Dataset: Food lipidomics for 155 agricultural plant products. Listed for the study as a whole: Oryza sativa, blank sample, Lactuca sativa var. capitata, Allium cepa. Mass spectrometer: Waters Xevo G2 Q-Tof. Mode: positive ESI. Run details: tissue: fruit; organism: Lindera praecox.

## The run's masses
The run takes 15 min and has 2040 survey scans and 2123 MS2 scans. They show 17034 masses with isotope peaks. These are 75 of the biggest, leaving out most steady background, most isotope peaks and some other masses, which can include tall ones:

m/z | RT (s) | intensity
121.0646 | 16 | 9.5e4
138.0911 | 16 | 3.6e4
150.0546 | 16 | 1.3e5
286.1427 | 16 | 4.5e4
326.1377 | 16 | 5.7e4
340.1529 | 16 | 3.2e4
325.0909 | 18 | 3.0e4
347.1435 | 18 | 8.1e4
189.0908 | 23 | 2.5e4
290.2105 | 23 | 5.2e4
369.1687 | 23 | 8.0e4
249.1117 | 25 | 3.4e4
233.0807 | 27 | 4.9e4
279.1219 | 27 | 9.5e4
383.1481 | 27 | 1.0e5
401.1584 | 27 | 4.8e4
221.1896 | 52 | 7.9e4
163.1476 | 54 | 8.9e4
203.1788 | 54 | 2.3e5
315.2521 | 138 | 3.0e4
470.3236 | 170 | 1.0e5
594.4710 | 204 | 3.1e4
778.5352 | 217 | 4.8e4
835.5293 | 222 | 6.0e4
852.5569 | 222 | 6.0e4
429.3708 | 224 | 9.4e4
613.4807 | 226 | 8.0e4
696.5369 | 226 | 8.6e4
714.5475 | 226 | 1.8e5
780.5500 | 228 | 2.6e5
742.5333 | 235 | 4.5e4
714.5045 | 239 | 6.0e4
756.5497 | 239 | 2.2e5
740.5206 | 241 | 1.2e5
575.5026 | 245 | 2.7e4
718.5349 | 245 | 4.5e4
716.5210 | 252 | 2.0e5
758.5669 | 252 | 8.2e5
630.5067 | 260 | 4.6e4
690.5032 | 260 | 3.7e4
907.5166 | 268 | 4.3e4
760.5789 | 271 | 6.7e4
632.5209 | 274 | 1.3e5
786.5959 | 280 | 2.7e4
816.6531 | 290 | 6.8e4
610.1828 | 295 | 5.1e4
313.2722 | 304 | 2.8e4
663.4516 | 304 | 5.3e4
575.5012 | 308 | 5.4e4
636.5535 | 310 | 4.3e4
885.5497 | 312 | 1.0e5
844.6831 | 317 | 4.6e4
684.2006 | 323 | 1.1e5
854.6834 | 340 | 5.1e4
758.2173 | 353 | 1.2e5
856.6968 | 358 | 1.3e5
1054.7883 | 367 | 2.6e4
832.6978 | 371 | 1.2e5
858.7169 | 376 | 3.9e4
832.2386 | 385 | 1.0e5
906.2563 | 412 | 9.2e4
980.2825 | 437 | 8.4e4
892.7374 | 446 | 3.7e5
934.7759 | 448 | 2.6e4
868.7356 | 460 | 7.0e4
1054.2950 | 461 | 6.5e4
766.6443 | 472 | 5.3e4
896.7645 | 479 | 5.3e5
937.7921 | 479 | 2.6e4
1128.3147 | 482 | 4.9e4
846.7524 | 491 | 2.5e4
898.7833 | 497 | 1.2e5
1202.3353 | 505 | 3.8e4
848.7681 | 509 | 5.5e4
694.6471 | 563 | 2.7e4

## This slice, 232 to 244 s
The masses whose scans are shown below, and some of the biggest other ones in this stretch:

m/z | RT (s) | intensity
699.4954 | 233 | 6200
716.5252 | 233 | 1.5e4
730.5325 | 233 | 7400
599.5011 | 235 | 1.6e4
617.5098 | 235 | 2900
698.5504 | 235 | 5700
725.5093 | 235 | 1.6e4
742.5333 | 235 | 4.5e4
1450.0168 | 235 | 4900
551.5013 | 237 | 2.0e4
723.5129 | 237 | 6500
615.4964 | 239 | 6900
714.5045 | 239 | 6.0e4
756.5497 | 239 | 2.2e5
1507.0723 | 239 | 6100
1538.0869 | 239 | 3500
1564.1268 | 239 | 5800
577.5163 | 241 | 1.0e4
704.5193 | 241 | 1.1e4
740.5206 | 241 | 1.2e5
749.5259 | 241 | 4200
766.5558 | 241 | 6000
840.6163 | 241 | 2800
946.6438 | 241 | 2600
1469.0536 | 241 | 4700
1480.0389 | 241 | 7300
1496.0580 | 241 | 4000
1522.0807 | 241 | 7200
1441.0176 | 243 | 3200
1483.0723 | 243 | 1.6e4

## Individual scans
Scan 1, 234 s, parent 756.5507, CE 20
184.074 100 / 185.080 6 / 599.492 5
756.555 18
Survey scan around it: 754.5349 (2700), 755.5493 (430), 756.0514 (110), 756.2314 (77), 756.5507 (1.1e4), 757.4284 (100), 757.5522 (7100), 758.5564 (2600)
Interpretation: PC 34:3, C42H78NO8P, [M+H]+; phosphatidylcholine by its class-specific fragments.

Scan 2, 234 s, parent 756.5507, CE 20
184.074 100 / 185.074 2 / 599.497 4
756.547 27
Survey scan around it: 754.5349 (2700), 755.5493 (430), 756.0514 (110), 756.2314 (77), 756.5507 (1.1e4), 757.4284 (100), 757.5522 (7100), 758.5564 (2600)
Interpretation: Fragments are those of a phosphatidylcholine. Mass fits PC 34:3, C42H78NO8P, as [M+H]+.
Annotated peaks: 184.074 C5H15NO4P+; 756.547 C42H79NO8P+ (precursor)

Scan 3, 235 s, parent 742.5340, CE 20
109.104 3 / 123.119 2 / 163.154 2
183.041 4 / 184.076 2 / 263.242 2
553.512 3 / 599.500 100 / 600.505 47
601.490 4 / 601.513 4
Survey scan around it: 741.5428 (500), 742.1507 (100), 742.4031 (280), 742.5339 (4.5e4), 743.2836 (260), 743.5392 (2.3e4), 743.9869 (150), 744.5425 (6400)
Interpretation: Likely CCCCCC=CCC=CCCCCCCCC(=O)OCC(COP(=O)(O)OCC)OC(=O)CCCCCCCC=CCC=CCCCCC or a close isomer (C41H73O8P, [M+NH4]+). Another ion of the same compound would help confirm this.

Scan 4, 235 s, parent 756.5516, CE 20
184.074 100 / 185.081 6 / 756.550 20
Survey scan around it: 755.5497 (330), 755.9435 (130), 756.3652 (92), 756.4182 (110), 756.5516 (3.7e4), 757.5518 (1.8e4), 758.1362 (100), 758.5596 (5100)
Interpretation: Likely formula C42H78NO8P ([M+H]+, ion C42H79NO8P+). Class: Glycerophospholipids.
Annotated peaks: 185.081 C9H13O4+; 756.550 C42H79NO8P+ (precursor)

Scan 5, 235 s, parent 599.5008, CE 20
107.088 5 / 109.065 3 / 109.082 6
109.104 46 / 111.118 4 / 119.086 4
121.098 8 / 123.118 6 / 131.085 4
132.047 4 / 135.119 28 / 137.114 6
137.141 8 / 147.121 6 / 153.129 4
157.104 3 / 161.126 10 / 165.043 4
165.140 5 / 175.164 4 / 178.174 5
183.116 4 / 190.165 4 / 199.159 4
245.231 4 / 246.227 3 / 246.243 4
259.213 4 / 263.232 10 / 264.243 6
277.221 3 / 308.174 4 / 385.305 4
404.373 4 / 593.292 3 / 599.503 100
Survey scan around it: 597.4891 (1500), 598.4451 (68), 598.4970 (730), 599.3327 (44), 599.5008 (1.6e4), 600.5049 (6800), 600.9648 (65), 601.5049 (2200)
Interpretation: Elutes with scan 3, whose fragments include this mass, so it may be a piece formed before the scan. Going by this scan only: Best ion formula, uncertain: C39H67O4+.

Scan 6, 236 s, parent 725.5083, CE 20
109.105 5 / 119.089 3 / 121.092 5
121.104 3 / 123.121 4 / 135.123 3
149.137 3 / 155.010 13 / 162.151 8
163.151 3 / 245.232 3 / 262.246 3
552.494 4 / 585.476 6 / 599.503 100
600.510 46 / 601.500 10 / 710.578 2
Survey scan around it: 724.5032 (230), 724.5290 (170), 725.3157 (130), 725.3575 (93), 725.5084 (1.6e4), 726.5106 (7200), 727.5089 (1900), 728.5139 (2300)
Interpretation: Elutes with scan 3, and the two masses fit one molecule, C41H73O8P, as [M+NH4]+ there and [M+H]+ here. That would make the ion C41H74O8P+.
Annotated peaks: 155.010 C3H8O5P+; 599.503 C39H67O4+ (C2H7O4P lost)
Candidates for C41H73O8P [M+H]+, with the chance of each: CCCCCC=CCC=CCCCCCCCC(=O)OCC(COP(=O)(O)OCC)OC(=O)CCCCCCCC=CCC=CCCCCC: 17%; CCC=CCC=CCC=CCCCCCCCCCC(=O)OC(COC(=O)CCCCCCCC=CCCCCCC)COP(=O)(O)OCC: 12%; CCC=CCC=CCC=CCCCCCC(=O)OC(COC(=O)CCCCCCCCCC=CCCCCCCCC)COP(=O)(O)OCC: 5%; CCCCC=CCCCCCCCC(=O)OCC(COP(=O)(O)OCC)OC(=O)CCCCCCCCC=CCC=CCC=CCCCCC: 5%; CCCC=CCC=CCCCCCCCC(=O)OCC(COP(=O)(O)OCC)OC(=O)CCCCCCCCCC=CCC=CCCCCC: 5%; other: 56%

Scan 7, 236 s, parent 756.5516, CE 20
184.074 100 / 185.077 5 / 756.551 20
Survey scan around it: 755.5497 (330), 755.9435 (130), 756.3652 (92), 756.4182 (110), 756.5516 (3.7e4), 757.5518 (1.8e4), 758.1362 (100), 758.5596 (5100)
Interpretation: PC 34:3, C42H78NO8P, [M+H]+; phosphatidylcholine by its class-specific fragments.

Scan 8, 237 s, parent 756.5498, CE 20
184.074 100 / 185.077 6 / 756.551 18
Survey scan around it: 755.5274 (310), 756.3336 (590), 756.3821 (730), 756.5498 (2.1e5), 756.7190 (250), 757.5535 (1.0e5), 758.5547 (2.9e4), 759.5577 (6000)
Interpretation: Likely formula C42H78NO8P ([M+H]+, ion C42H79NO8P+). Class: Glycerophospholipids.

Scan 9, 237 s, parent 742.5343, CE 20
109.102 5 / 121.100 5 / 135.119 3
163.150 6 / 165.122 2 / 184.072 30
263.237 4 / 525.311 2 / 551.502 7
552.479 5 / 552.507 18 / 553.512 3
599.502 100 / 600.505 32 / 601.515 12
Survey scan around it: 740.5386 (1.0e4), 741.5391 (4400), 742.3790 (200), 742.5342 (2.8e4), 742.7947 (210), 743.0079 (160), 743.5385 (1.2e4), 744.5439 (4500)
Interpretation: Composition C41H77NO8P+; not identified further.
Annotated peaks: 109.102 C8H13+; 121.100 C9H13+; 163.150 C12H19+; 184.072 C5H15NO4P+; 263.237 C18H31O+; 551.502 C35H67O4+ (C6H10NO4P lost); 552.479 C30H67NO5P+ (C11H10O3 lost); 599.502 C39H67O4+; 601.515 C39H69O4+ (C2H8NO4P lost)

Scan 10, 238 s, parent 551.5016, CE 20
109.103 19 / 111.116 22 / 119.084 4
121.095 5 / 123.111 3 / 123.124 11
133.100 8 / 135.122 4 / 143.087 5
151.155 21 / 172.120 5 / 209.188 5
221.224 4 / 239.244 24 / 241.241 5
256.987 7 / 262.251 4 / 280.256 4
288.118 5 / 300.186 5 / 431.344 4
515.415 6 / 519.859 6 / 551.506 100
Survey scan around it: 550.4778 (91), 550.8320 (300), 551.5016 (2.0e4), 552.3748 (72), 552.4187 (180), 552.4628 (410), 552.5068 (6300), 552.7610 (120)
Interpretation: Best ion formula, uncertain: C35H67O4+. This scan alone may not settle the call.

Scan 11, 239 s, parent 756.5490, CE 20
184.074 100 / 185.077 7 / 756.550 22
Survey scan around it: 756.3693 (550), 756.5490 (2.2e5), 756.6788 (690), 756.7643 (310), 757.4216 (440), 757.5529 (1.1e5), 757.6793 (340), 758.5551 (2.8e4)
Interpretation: Likely formula C42H78NO8P ([M+H]+, ion C42H79NO8P+). Class: Glycerophospholipids.

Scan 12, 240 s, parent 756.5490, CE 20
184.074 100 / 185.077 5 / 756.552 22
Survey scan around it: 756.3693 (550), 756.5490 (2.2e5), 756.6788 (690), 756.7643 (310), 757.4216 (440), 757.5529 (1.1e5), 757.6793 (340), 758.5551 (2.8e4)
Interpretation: Likely formula C42H78NO8P ([M+H]+, ion C42H79NO8P+).

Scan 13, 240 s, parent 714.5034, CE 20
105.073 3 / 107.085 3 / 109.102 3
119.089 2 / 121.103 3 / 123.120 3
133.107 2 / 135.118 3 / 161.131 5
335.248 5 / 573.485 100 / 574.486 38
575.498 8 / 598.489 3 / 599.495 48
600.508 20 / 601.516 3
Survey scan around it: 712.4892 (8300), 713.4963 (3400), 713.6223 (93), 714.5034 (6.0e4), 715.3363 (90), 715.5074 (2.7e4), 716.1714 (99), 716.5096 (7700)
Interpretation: PE 34:3, C39H72NO8P, [M+H]+; phosphatidylethanolamine by its class-specific fragments.
Annotated peaks: 573.485 C37H65O4+ (C2H8NO4P lost); 600.508 C35H71NO4P+ (C4H2O4 lost)

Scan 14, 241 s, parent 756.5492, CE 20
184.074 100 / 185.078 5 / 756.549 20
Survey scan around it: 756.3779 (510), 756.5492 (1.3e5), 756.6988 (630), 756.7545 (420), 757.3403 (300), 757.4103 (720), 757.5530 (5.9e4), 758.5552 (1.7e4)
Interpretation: Likely formula C42H78NO8P ([M+H]+, ion C42H79NO8P+). Class: Glycerophospholipids.

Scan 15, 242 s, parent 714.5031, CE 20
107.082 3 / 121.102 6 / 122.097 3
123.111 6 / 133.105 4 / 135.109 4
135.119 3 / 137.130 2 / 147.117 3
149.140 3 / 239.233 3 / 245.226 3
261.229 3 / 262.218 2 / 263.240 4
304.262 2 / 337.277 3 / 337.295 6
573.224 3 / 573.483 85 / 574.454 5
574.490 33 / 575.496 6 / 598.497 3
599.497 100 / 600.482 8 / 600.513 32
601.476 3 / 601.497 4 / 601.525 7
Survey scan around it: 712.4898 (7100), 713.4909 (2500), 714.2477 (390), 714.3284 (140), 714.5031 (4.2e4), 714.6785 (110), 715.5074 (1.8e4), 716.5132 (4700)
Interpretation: Fragments are those of a phosphatidylethanolamine. Mass fits PE 34:3, C39H72NO8P, as [M+H]+.
Annotated peaks: 121.102 C9H13+; 574.454 C32H65NO5P+ (C7H8O3 lost); 600.513 C35H71NO4P+ (C4H2O4 lost)

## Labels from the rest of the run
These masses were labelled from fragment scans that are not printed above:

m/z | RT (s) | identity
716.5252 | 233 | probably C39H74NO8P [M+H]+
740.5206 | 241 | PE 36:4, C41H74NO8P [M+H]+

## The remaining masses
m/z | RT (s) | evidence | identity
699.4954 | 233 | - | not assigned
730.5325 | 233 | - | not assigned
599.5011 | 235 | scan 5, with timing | C39H67O4+, probably an in-source fragment of the molecule that gives 742.5333 (C41H73O8P)
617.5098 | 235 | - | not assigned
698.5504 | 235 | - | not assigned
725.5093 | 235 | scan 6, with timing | probably [M+H]+ of the molecule that gives 742.5333 (C41H73O8P)
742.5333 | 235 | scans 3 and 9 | likely CCCCCC=CCC=CCCCCCCCC(=O)OCC(COP(=O)(O)OCC)OC(=O)CCCCCCCC=CCC=CCCCCC or an isomer, C41H73O8P [M+NH4]+
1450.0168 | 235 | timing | probably [2M+H]+ of the molecule that gives 742.5333 (C41H73O8P)
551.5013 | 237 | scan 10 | tentatively C35H67O4+
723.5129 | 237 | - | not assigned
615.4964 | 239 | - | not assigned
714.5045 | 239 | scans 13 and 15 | PE 34:3, C39H72NO8P [M+H]+
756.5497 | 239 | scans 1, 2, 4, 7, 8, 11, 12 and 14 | PC 34:3, C42H78NO8P [M+H]+
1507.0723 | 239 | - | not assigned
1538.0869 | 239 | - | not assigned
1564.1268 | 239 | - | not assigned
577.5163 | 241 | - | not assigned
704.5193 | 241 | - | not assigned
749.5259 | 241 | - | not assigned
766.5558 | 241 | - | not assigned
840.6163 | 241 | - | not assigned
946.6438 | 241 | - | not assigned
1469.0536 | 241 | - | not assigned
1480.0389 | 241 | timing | probably [2M+H]+ of the molecule that gives 740.5206 (PE 36:4)
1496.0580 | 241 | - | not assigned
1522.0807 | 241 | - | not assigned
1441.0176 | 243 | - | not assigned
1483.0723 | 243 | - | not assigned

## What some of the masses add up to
- At 235 s, 4 masses probably come from one molecule, likely CCCCCC=CCC=CCCCCCCCC(=O)OCC(COP(=O)(O)OCC)OC(=O)CCCCCCCC=CCC=CCCCCC or an isomer (C41H73O8P): 742.5333 [M+NH4]+, 725.5093 [M+H]+, 1450.0168 [2M+H]+ and 599.5011 fragment.
- At 241 s, 2 masses probably come from one molecule, PE 36:4 (C41H74NO8P): 740.5206 [M+H]+ and 1480.0389 [2M+H]+.